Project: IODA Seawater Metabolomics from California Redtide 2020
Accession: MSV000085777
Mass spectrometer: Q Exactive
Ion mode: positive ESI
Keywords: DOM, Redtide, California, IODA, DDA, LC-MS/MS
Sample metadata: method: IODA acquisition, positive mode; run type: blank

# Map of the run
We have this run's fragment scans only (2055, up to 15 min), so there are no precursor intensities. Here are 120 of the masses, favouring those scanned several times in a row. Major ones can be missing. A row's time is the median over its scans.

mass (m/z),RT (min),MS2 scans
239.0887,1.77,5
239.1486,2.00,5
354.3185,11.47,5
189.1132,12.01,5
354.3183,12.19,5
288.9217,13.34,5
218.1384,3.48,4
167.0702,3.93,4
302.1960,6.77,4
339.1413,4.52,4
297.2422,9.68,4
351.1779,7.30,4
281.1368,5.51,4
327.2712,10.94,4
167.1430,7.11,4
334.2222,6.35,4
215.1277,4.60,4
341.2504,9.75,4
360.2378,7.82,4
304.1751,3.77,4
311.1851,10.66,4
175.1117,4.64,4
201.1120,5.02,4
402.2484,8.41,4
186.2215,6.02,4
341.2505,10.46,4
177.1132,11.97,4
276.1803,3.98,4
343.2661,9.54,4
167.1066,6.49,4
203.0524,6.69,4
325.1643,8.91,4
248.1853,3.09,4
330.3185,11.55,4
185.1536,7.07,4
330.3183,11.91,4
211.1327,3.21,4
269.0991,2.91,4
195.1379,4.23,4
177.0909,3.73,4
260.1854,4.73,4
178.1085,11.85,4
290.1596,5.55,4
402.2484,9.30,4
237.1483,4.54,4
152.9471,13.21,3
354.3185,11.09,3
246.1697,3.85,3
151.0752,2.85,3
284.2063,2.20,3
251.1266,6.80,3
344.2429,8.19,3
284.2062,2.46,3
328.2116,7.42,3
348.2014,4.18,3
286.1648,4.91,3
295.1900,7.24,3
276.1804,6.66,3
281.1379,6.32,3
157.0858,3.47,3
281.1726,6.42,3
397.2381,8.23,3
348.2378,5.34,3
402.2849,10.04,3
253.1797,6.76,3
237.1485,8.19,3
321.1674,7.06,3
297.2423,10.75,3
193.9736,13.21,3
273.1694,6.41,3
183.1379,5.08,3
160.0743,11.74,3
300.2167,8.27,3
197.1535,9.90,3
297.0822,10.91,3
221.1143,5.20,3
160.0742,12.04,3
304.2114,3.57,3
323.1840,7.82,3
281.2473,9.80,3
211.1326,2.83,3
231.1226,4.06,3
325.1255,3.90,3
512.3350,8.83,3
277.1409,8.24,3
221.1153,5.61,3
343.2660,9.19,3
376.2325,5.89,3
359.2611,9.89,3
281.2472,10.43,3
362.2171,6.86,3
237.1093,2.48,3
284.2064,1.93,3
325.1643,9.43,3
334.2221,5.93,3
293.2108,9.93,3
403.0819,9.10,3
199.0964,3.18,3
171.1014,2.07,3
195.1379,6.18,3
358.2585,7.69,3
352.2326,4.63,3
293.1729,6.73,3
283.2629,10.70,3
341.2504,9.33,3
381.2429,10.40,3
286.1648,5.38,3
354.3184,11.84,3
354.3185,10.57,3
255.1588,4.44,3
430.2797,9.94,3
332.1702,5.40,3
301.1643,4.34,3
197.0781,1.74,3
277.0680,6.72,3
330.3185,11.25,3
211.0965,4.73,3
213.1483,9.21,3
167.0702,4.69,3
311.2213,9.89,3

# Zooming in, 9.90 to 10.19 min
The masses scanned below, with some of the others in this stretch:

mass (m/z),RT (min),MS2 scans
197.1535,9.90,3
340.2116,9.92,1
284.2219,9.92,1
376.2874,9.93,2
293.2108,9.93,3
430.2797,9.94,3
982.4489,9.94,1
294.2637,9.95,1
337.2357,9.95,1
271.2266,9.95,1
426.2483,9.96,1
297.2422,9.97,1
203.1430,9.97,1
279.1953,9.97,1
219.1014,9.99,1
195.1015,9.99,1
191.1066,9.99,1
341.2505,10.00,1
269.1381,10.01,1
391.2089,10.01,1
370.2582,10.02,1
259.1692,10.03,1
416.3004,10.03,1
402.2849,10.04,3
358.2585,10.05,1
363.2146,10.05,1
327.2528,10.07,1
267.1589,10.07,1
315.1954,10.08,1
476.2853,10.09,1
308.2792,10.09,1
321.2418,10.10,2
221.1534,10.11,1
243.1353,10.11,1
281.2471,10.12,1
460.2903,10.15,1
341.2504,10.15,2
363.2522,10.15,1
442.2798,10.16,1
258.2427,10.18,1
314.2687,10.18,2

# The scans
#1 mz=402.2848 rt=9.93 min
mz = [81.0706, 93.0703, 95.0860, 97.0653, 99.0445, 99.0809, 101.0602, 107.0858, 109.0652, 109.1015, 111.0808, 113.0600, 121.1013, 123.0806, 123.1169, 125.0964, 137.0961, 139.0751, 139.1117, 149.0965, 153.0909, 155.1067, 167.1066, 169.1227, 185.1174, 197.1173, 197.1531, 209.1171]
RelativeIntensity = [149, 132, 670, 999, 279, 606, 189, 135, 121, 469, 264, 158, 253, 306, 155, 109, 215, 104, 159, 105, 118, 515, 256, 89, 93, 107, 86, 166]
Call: Likely formula C21H36O6 ([M+NH4]+, ion C21H40NO6+).
Annotated peaks: 209.1171 = C12H17O3+; 197.1173 = C11H17O3+; 185.1174 = C10H17O3+; 169.1227 = C10H17O2+; 167.1066 = C10H15O2+; 155.1067 = C9H15O2+; 153.0909 = C9H13O2+; 149.0965 = C10H13O+; 139.1117 = C9H15O+; 139.0751 = C8H11O2+; 125.0964 = C8H13O+; 123.1169 = C9H15+; 113.0600 = C6H9O2+; 111.0808 = C7H11O+; 109.1015 = C8H13+; 109.0652 = C7H9O+; 107.0858 = C8H11+; 101.0602 = C5H9O2+; 99.0809 = C6H11O+; 99.0445 = C5H7O2+; 97.0653 = C6H9O+; 95.0860 = C7H11+; 93.0703 = C7H9+; 81.0706 = C6H9+

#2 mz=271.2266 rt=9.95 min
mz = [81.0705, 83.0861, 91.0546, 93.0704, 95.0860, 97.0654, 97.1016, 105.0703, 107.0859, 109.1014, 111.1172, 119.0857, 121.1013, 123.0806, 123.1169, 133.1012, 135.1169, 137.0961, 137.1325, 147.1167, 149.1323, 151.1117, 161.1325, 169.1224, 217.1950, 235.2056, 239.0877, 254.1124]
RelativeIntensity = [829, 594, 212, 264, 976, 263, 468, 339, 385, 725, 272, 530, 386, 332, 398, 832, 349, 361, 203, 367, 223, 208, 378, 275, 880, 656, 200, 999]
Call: Likely formula C16H30O3 ([M+H]+, ion C16H31O3+).
Annotated peaks: 235.2056 = C16H27O+ (2 H2O lost); 217.1950 = C16H25+ (3 H2O lost); 169.1224 = C10H17O2+; 149.1323 = C11H17+; 147.1167 = C11H15+; 137.1325 = C10H17+; 135.1169 = C10H15+; 123.1169 = C9H15+; 119.0857 = C9H11+; 111.1172 = C8H15+; 109.1014 = C8H13+; 107.0859 = C8H11+; 105.0703 = C8H9+; 97.1016 = C7H13+; 97.0654 = C6H9O+; 95.0860 = C7H11+; 93.0704 = C7H9+; 91.0546 = C7H7+; 83.0861 = C6H11+; 81.0705 = C6H9+

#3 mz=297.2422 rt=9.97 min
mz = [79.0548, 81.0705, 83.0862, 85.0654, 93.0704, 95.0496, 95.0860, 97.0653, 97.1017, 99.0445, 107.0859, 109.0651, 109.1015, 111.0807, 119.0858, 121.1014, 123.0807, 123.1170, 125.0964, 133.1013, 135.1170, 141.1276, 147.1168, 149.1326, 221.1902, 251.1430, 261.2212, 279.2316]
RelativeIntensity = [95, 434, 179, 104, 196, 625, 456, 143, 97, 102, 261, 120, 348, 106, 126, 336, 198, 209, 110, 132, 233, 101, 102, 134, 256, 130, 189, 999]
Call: Composition C18H33O3+; not identified further.
Annotated peaks: 279.2316 = C18H31O2+ (H2O lost); 261.2212 = C18H29O+ (2 H2O lost); 221.1902 = C15H25O+ (C3H8O2 lost); 149.1326 = C11H17+; 147.1168 = C11H15+; 141.1276 = C9H17O+; 135.1170 = C10H15+; 125.0964 = C8H13O+; 123.1170 = C9H15+; 119.0858 = C9H11+; 111.0807 = C7H11O+; 109.1015 = C8H13+; 109.0651 = C7H9O+; 107.0859 = C8H11+; 99.0445 = C5H7O2+; 97.1017 = C7H13+; 97.0653 = C6H9O+; 95.0860 = C7H11+; 95.0496 = C6H7O+; 93.0704 = C7H9+; 85.0654 = C5H9O+; 83.0862 = C6H11+; 81.0705 = C6H9+; 79.0548 = C6H7+

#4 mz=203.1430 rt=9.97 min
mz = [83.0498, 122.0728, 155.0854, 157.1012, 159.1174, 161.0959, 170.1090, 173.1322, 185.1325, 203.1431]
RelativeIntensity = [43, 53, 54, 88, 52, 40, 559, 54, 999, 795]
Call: Composition C14H19O+; not identified further.
Annotated peaks: 203.1431 = C14H19O+ (precursor); 185.1325 = C14H17+ (H2O lost); 173.1322 = C13H17+ (CH2O lost); 170.1090 = C13H14+•; 161.0959 = C11H13O+ (C3H6 lost); 159.1174 = C12H15+ (C2H4O lost); 157.1012 = C12H13+ (C2H6O lost); 155.0854 = C12H11+; 83.0498 = C5H7O+

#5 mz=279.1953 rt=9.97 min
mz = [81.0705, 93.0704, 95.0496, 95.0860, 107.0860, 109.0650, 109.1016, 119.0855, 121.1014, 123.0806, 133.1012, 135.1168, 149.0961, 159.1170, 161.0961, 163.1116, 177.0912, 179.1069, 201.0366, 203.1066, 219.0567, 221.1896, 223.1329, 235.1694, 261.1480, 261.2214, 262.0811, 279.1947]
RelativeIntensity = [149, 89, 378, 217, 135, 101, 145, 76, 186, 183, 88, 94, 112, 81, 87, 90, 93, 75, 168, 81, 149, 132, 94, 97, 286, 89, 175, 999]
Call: Losses from the precursor: C4H8 to 223.1329. By mass alone: 159.1170 C12H15+, 135.1168 C10H15+, 119.0855 C9H11+, 109.1016 C8H13+, 109.0650 C7H9O+, 107.0860 C8H11+, 95.0860 C7H11+, 95.0496 C6H7O+, 93.0704 C7H9+, 81.0705 C6H9+.

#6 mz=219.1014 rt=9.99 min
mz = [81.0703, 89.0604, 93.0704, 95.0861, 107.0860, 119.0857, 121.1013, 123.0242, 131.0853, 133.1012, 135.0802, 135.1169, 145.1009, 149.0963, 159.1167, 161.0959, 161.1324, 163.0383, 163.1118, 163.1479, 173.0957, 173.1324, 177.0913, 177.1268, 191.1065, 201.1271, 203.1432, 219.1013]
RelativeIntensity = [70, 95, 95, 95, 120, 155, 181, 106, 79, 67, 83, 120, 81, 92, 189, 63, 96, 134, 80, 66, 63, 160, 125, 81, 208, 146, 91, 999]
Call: Composition C13H15O3+; not identified further.
Annotated peaks: 219.1013 = C13H15O3+ (precursor); 191.1065 = C12H15O2+ (CO lost); 177.0913 = C11H13O2+ (C2H2O lost); 173.0957 = C12H13O+ (CH2O2 lost); 163.1118 = C11H15O+ (C2O2 lost); 161.0959 = C11H13O+ (C2H2O2 lost); 149.0963 = C10H13O+ (C3H2O2 lost); 145.1009 = C11H13+ (C2H2O3 lost); 135.1169 = C10H15+ (C3O3 lost); 131.0853 = C10H11+ (C3H4O3 lost); 119.0857 = C9H11+; 107.0860 = C8H11+; 95.0861 = C7H11+; 93.0704 = C7H9+; 81.0703 = C6H9+

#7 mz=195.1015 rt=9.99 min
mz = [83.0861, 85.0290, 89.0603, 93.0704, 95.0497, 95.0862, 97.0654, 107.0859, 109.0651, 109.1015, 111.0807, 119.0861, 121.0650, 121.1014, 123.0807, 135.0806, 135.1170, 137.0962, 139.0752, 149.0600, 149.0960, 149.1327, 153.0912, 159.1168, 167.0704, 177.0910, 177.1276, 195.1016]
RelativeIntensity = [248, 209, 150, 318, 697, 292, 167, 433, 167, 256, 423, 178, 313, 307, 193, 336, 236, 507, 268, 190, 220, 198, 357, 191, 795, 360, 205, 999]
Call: Composition C11H15O3+; not identified further.
Annotated peaks: 195.1016 = C11H15O3+ (precursor); 177.0910 = C11H13O2+ (H2O lost); 167.0704 = C9H11O3+ (C2H4 lost); 153.0912 = C9H13O2+ (C2H2O lost); 149.0960 = C10H13O+ (CH2O2 lost); 149.0600 = C9H9O2+ (C2H6O lost); 139.0752 = C8H11O2+ (C3H4O lost); 121.0650 = C8H9O+ (C3H6O2 lost); 119.0861 = C9H11+ (C2H4O3 lost); 111.0807 = C7H11O+ (C4H4O2 lost); 109.1015 = C8H13+ (C3H2O3 lost); 109.0651 = C7H9O+ (C4H6O2 lost); 107.0859 = C8H11+ (C3H4O3 lost); 97.0654 = C6H9O+ (C5H6O2 lost); 95.0862 = C7H11+; 95.0497 = C6H7O+; 93.0704 = C7H9+; 85.0290 = C4H5O2+; 83.0861 = C6H11+

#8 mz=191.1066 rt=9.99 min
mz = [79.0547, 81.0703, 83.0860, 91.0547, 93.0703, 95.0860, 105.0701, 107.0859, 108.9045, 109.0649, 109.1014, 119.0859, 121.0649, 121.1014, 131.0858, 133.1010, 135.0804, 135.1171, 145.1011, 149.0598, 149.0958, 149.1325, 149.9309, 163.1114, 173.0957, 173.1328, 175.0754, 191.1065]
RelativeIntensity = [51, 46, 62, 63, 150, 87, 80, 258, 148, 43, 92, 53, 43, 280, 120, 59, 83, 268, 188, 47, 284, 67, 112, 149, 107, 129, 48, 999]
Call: Composition C12H15O2+; not identified further.
Annotated peaks: 191.1065 = C12H15O2+ (precursor); 175.0754 = C11H11O2+ (CH4 lost); 173.0957 = C12H13O+ (H2O lost); 163.1114 = C11H15O+ (CO lost); 149.0958 = C10H13O+ (C2H2O lost); 149.0598 = C9H9O2+ (C3H6 lost); 145.1011 = C11H13+ (CH2O2 lost); 135.1171 = C10H15+ (C2O2 lost); 131.0858 = C10H11+ (C2H4O2 lost); 121.0649 = C8H9O+ (C4H6O lost); 119.0859 = C9H11+ (C3H4O2 lost); 109.1014 = C8H13+ (C4H2O2 lost); 109.0649 = C7H9O+ (C5H6O lost); 107.0859 = C8H11+ (C4H4O2 lost); 105.0701 = C8H9+ (C4H6O2 lost); 95.0860 = C7H11+ (C5H4O2 lost); 93.0703 = C7H9+ (C5H6O2 lost); 91.0547 = C7H7+; 83.0860 = C6H11+; 81.0703 = C6H9+; 79.0547 = C6H7+

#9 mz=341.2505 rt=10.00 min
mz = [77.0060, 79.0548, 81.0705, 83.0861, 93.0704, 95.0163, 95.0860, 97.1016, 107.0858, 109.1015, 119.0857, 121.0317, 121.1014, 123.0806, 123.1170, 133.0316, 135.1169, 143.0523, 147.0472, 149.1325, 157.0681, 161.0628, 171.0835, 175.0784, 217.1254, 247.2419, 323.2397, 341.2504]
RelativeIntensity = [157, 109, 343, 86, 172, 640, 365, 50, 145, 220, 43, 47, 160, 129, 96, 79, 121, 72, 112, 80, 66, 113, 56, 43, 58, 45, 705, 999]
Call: By mass alone: 149.1325 C11H17+, 135.1169 C10H15+, 123.1170 C9H15+, 119.0857 C9H11+, 109.1015 C8H13+, 107.0858 C8H11+, 97.1016 C7H13+, 95.0860 C7H11+, 93.0704 C7H9+, 83.0861 C6H11+, 81.0705 C6H9+, 79.0548 C6H7+.

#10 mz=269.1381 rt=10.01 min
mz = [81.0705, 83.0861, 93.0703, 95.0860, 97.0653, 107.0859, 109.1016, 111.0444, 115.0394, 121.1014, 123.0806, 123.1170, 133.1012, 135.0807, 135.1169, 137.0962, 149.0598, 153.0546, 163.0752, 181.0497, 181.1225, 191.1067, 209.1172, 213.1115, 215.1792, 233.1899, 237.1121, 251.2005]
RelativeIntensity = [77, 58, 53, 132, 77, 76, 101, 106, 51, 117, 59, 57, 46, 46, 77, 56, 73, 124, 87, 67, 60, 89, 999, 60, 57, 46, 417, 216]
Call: Composition C14H21O5+; not identified further.
Annotated peaks: 237.1121 = C13H17O4+ (CH4O lost); 209.1172 = C12H17O3+ (C2H4O2 lost); 191.1067 = C12H15O2+ (C2H6O3 lost); 181.1225 = C11H17O2+ (C3H4O3 lost); 181.0497 = C9H9O4+ (C5H12O lost); 163.0752 = C10H11O2+; 153.0546 = C8H9O3+; 149.0598 = C9H9O2+; 135.1169 = C10H15+; 123.1170 = C9H15+; 115.0394 = C5H7O3+; 111.0444 = C6H7O2+; 109.1016 = C8H13+; 107.0859 = C8H11+; 97.0653 = C6H9O+; 95.0860 = C7H11+; 93.0703 = C7H9+; 83.0861 = C6H11+; 81.0705 = C6H9+

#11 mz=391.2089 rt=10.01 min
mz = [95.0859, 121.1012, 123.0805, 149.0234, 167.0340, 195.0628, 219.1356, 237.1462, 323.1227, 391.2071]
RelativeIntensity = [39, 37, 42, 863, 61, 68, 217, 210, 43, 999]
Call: No annotation.

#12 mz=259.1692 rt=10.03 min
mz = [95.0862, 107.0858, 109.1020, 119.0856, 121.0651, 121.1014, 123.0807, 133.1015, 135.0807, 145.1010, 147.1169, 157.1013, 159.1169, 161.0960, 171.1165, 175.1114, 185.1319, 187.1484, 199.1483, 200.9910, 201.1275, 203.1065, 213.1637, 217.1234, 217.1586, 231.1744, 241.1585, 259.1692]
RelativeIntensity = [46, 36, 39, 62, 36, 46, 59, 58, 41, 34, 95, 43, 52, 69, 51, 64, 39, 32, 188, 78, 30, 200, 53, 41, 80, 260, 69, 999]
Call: Composition C17H23O2+; not identified further.
Annotated peaks: 259.1692 = C17H23O2+ (precursor); 241.1585 = C17H21O+ (H2O lost); 231.1744 = C16H23O+ (CO lost); 217.1586 = C15H21O+ (C2H2O lost); 217.1234 = C14H17O2+ (C3H6 lost); 213.1637 = C16H21+ (CH2O2 lost); 203.1065 = C13H15O2+ (C4H8 lost); 201.1275 = C14H17O+ (C3H6O lost); 199.1483 = C15H19+ (C2H4O2 lost); 187.1484 = C14H19+ (C3H4O2 lost); 175.1114 = C12H15O+ (C5H8O lost); 171.1165 = C13H15+ (C4H8O2 lost); 161.0960 = C11H13O+ (C6H10O lost); 159.1169 = C12H15+; 157.1013 = C12H13+; 147.1169 = C11H15+; 145.1010 = C11H13+; 121.0651 = C8H9O+; 119.0856 = C9H11+; 109.1020 = C8H13+; 107.0858 = C8H11+; 95.0862 = C7H11+

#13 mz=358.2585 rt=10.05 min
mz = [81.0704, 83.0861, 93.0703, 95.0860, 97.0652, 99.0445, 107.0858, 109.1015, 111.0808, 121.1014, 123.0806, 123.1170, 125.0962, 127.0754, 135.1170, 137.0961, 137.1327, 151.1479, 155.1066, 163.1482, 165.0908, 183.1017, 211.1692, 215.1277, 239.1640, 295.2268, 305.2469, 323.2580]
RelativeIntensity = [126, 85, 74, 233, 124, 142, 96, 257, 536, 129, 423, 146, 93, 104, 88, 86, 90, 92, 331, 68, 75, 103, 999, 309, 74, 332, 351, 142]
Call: Composition C19H36NO5+; not identified further.
Annotated peaks: 295.2268 = C18H31O3+ (CH5NO2 lost); 239.1640 = C14H23O3+; 215.1277 = C11H19O4+; 211.1692 = C13H23O2+; 183.1017 = C10H15O3+; 165.0908 = C10H13O2+; 163.1482 = C12H19+; 155.1066 = C9H15O2+; 151.1479 = C11H19+; 137.1327 = C10H17+; 135.1170 = C10H15+; 127.0754 = C7H11O2+; 125.0962 = C8H13O+; 123.1170 = C9H15+; 111.0808 = C7H11O+; 109.1015 = C8H13+; 107.0858 = C8H11+; 99.0445 = C5H7O2+; 97.0652 = C6H9O+; 95.0860 = C7H11+; 93.0703 = C7H9+; 83.0861 = C6H11+; 81.0704 = C6H9+

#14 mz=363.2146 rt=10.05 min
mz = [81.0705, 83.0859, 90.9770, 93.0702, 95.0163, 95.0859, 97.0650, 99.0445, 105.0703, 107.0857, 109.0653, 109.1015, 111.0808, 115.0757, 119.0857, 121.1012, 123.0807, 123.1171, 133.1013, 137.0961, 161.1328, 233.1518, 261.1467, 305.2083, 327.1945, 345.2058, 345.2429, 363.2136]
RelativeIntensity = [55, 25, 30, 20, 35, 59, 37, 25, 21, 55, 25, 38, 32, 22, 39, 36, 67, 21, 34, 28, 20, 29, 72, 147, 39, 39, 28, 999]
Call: Losses from the precursor: H2O to 345.2058, 2 H2O to 327.1945. By mass alone: 161.1328 C12H17+, 123.1171 C9H15+, 119.0857 C9H11+, 115.0757 C6H11O2+, 111.0808 C7H11O+, 109.1015 C8H13+, 109.0653 C7H9O+, 107.0857 C8H11+, 105.0703 C8H9+, 99.0445 C5H7O2+, 97.0650 C6H9O+, 95.0859 C7H11+, 93.0702 C7H9+, 83.0859 C6H11+, 81.0705 C6H9+.

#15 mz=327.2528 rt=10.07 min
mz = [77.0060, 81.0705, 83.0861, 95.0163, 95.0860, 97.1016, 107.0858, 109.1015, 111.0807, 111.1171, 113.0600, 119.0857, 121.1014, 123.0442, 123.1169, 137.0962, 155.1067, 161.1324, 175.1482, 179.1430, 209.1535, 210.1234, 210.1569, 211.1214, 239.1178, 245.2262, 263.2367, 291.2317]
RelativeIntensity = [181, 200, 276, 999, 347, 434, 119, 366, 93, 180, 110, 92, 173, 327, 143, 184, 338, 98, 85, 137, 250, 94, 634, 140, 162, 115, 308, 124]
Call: Tentative composition C19H35O4+.
Annotated peaks: 291.2317 = C19H31O2+ (2 H2O lost); 263.2367 = C18H31O+ (CH2O2 + H2O lost); 245.2262 = C18H29+; 209.1535 = C13H21O2+; 179.1430 = C12H19O+; 175.1482 = C13H19+; 161.1324 = C12H17+; 155.1067 = C9H15O2+; 123.1169 = C9H15+; 123.0442 = C7H7O2+; 119.0857 = C9H11+; 113.0600 = C6H9O2+; 111.1171 = C8H15+; 111.0807 = C7H11O+; 109.1015 = C8H13+; 107.0858 = C8H11+; 97.1016 = C7H13+; 95.0860 = C7H11+; 83.0861 = C6H11+; 81.0705 = C6H9+

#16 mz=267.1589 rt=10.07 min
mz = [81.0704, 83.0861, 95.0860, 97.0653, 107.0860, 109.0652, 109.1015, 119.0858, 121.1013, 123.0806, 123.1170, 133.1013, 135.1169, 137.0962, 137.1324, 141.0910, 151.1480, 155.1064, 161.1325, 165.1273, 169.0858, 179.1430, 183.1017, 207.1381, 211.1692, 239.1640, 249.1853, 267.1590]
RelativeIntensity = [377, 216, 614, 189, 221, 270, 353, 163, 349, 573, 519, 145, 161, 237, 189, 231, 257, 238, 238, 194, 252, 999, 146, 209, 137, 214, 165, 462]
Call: Composition C15H23O4+; not identified further.
Annotated peaks: 267.1590 = C15H23O4+ (precursor); 239.1640 = C14H23O3+ (CO lost); 211.1692 = C13H23O2+ (C2O2 lost); 207.1381 = C13H19O2+ (C2H4O2 lost); 183.1017 = C10H15O3+ (C5H8O lost); 179.1430 = C12H19O+ (C3H4O3 lost); 169.0858 = C9H13O3+ (C6H10O lost); 165.1273 = C11H17O+; 161.1325 = C12H17+; 155.1064 = C9H15O2+; 151.1480 = C11H19+; 141.0910 = C8H13O2+; 137.1324 = C10H17+; 135.1169 = C10H15+; 123.1170 = C9H15+; 119.0858 = C9H11+; 109.1015 = C8H13+; 109.0652 = C7H9O+; 107.0860 = C8H11+; 97.0653 = C6H9O+; 95.0860 = C7H11+; 83.0861 = C6H11+; 81.0704 = C6H9+

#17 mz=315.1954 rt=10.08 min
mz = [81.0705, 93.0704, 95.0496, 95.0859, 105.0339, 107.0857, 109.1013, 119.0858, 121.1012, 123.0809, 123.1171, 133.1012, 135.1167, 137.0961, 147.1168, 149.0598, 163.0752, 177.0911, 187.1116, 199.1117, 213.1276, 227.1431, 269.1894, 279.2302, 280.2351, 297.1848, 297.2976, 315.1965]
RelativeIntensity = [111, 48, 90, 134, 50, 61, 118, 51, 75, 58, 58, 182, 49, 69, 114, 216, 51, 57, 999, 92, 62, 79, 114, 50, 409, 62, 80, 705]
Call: Composition C20H27O3+; not identified further.
Possible structures (probability): CC(C)c1ccc2c(c1)C(=O)CC1C(C)(C(=O)O)CCCC21C as [M+H]+, p=0.50; C=C(CO)c1ccc2c(c1)CCC1C(C)(C(=O)O)CCCC21C as [M+H]+, p=0.12; CC(C)c1ccc2c(c1)C(OO)CC1C(C)(C(=O)O)CCCC21C as [M+H-H2O]+, p=0.09; CC(C)(O)c1ccc2c(c1)C(O)CC1C(C)(C(=O)O)CCCC21C as [M+H-H2O]+, p=0.07; C=CCOc1ccc2c(c1)C1(C)CCCC(C)(C(=O)O)C1CC2 as [M+H]+, p=0.05; none of these, p=0.17
Annotated peaks: 315.1965 = C20H27O3+ (precursor); 297.1848 = C20H25O2+ (H2O lost); 227.1431 = C16H19O+ (C4H8O2 lost); 213.1276 = C15H17O+; 199.1117 = C14H15O+; 187.1116 = C13H15O+; 177.0911 = C11H13O2+; 163.0752 = C10H11O2+; 149.0598 = C9H9O2+; 147.1168 = C11H15+; 135.1167 = C10H15+; 123.1171 = C9H15+; 119.0858 = C9H11+; 109.1013 = C8H13+; 107.0857 = C8H11+; 105.0339 = C7H5O+; 95.0859 = C7H11+; 95.0496 = C6H7O+; 93.0704 = C7H9+; 81.0705 = C6H9+

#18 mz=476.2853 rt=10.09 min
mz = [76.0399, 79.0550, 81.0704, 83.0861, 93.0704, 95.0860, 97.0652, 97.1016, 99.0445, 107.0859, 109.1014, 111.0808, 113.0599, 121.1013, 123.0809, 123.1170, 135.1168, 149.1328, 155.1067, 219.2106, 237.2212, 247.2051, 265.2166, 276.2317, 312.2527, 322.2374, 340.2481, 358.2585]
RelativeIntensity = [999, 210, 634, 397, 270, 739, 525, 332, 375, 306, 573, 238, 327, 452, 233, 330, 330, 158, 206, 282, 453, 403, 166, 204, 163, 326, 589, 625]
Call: Likely formula C23H41NO9 ([M+H]+, ion C23H42NO9+).
Annotated peaks: 358.2585 = C19H36NO5+; 340.2481 = C19H34NO4+; 322.2374 = C19H32NO3+; 265.2166 = C17H29O2+; 237.2212 = C16H29O+; 219.2106 = C16H27+; 155.1067 = C9H15O2+; 149.1328 = C11H17+; 135.1168 = C10H15+; 123.1170 = C9H15+; 113.0599 = C6H9O2+; 111.0808 = C7H11O+; 109.1014 = C8H13+; 107.0859 = C8H11+; 99.0445 = C5H7O2+; 97.1016 = C7H13+; 97.0652 = C6H9O+; 95.0860 = C7H11+; 93.0704 = C7H9+; 83.0861 = C6H11+; 81.0704 = C6H9+; 79.0550 = C6H7+; 76.0399 = C2H6NO2+

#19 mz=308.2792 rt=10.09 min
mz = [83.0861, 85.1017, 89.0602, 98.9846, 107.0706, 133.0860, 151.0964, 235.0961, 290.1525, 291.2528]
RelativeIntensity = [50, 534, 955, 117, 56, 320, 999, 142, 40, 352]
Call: Tentatively 2-[2-(2-decoxyethoxy)ethoxy]ethanol, CCCCCCCCCCOCCOCCOCCO or a related isomer (C16H34O4, [M+NH4]+). Likely class: Organooxygen compounds.
Annotated peaks: 291.2528 = C16H35O4+ (NH3 lost); 151.0964 = C6H15O4+; 107.0706 = C4H11O3+; 85.1017 = C6H13+; 83.0861 = C6H11+

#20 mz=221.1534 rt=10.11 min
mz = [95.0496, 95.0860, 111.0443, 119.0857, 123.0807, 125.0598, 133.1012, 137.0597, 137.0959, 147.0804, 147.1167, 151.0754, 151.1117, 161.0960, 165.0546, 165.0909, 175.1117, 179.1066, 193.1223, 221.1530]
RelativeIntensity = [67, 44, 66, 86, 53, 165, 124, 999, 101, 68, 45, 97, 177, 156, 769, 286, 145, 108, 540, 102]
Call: Composition C14H21O2+; not identified further. This scan alone may not settle the call.
Annotated peaks: 221.1530 = C14H21O2+ (precursor); 193.1223 = C12H17O2+ (C2H4 lost); 179.1066 = C11H15O2+ (C3H6 lost); 175.1117 = C12H15O+ (C2H6O lost); 165.0909 = C10H13O2+ (C4H8 lost); 161.0960 = C11H13O+ (C3H8O lost); 151.1117 = C10H15O+ (C4H6O lost); 151.0754 = C9H11O2+ (C5H10 lost); 147.1167 = C11H15+ (C3H6O2 lost); 147.0804 = C10H11O+ (C4H10O lost); 137.0597 = C8H9O2+ (C6H12 lost); 125.0598 = C7H9O2+ (C7H12 lost); 119.0857 = C9H11+; 111.0443 = C6H7O2+; 95.0860 = C7H11+; 95.0496 = C6H7O+

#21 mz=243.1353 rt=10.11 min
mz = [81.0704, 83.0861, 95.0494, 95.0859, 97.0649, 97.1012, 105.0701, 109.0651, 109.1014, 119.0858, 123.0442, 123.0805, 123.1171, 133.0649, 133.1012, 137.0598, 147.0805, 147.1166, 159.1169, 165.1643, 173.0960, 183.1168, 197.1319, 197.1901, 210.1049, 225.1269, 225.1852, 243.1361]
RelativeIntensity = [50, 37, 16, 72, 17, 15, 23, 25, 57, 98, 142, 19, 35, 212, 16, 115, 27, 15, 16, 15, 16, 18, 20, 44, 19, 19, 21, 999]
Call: Tentative composition C14H20NaO2+.
Annotated peaks: 243.1361 = C14H20NaO2+ (precursor); 183.1168 = C14H15+; 173.0960 = C12H13O+; 159.1169 = C12H15+ (C2H5NaO2 lost); 147.1166 = C11H15+ (C3H5NaO2 lost); 147.0805 = C10H11O+ (C4H9NaO lost); 137.0598 = C8H9O2+; 133.0649 = C9H9O+; 123.1171 = C9H15+; 123.0442 = C7H7O2+; 119.0858 = C9H11+; 109.1014 = C8H13+; 109.0651 = C7H9O+; 105.0701 = C8H9+; 97.1012 = C7H13+; 97.0649 = C6H9O+; 95.0859 = C7H11+; 95.0494 = C6H7O+; 83.0861 = C6H11+; 81.0704 = C6H9+

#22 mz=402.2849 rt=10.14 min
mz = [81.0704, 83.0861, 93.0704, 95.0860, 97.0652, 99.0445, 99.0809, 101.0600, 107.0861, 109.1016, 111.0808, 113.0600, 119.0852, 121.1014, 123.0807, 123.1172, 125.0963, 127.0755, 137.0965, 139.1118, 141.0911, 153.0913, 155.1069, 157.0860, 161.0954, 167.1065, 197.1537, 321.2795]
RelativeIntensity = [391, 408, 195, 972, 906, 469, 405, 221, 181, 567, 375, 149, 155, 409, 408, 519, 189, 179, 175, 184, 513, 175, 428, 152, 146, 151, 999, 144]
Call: Likely formula C21H36O6 ([M+NH4]+, ion C21H40NO6+).
Annotated peaks: 197.1537 = C12H21O2+; 167.1065 = C10H15O2+; 157.0860 = C8H13O3+; 155.1069 = C9H15O2+; 153.0913 = C9H13O2+; 141.0911 = C8H13O2+; 139.1118 = C9H15O+; 127.0755 = C7H11O2+; 125.0963 = C8H13O+; 123.1172 = C9H15+; 119.0852 = C9H11+; 113.0600 = C6H9O2+; 111.0808 = C7H11O+; 109.1016 = C8H13+; 107.0861 = C8H11+; 101.0600 = C5H9O2+; 99.0809 = C6H11O+; 99.0445 = C5H7O2+; 97.0652 = C6H9O+; 95.0860 = C7H11+; 93.0704 = C7H9+; 83.0861 = C6H11+; 81.0704 = C6H9+

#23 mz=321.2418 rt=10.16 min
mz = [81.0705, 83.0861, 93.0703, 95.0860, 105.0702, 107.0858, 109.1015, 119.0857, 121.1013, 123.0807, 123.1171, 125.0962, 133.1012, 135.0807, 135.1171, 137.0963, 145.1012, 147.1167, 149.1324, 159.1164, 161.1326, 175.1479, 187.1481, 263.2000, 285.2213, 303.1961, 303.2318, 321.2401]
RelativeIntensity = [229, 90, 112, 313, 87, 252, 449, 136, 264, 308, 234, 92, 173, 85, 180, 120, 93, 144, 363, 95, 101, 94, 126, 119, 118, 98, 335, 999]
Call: Level 3: C20H32O3 | [M+H]+ | 6-Oxocativic acid or isomer | CC1=CC(=O)C2C(C)(C)CCCC2(C)C1CCC(C)CC(=O)O Alternative with the same formula: CC1=C(CCC(C)CC(=O)O)C2(C)CCCC(C)(C)C2C(=O)C1.
Annotated peaks: 321.2401 = C20H33O3+ (precursor); 303.2318 = C20H31O2+ (H2O lost); 285.2213 = C20H29O+ (2 H2O lost); 187.1481 = C14H19+; 175.1479 = C13H19+; 161.1326 = C12H17+; 159.1164 = C12H15+; 149.1324 = C11H17+; 147.1167 = C11H15+; 145.1012 = C11H13+; 135.1171 = C10H15+; 123.1171 = C9H15+; 119.0857 = C9H11+; 109.1015 = C8H13+; 107.0858 = C8H11+; 105.0702 = C8H9+; 95.0860 = C7H11+; 93.0703 = C7H9+; 83.0861 = C6H11+; 81.0705 = C6H9+

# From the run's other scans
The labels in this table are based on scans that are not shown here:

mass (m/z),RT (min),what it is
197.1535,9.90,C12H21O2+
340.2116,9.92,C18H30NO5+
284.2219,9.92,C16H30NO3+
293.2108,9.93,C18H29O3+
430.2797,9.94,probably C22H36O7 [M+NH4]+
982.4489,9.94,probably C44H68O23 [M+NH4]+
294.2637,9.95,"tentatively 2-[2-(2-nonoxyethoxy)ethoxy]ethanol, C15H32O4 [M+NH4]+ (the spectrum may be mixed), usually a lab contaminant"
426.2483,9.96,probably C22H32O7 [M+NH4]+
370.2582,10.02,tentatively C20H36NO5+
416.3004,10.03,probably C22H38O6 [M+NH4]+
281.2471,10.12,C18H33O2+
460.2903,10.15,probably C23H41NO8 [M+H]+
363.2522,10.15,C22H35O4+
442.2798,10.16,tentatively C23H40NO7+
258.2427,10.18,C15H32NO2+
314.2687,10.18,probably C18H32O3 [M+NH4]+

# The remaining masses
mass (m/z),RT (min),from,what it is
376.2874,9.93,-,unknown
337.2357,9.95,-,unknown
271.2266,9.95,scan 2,probably C16H30O3 [M+H]+
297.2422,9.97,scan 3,C18H33O3+
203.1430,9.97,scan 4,C14H19O+
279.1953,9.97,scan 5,unknown
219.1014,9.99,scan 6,C13H15O3+
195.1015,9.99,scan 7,C11H15O3+
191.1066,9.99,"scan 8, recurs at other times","C12H15O2+ (perhaps background, or a peak's tail)"
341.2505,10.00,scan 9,unknown
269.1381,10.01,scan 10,C14H21O5+
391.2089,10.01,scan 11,unknown
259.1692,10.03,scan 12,C17H23O2+
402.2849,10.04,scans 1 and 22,probably C21H36O6 [M+NH4]+
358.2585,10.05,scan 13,C19H36NO5+
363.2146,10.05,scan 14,unknown
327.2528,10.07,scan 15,tentatively C19H35O4+
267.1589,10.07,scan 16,C15H23O4+
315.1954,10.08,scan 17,C20H27O3+
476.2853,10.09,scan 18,probably C23H41NO9 [M+H]+
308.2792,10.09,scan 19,"tentatively 2-[2-(2-decoxyethoxy)ethoxy]ethanol or an isomer, C16H34O4 [M+NH4]+, usually a lab contaminant"
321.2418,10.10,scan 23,"tentatively 6-Oxocativic acid or an isomer, C20H32O3 [M+H]+"
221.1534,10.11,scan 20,probably C14H21O2+
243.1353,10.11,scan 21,tentatively C14H20NaO2+
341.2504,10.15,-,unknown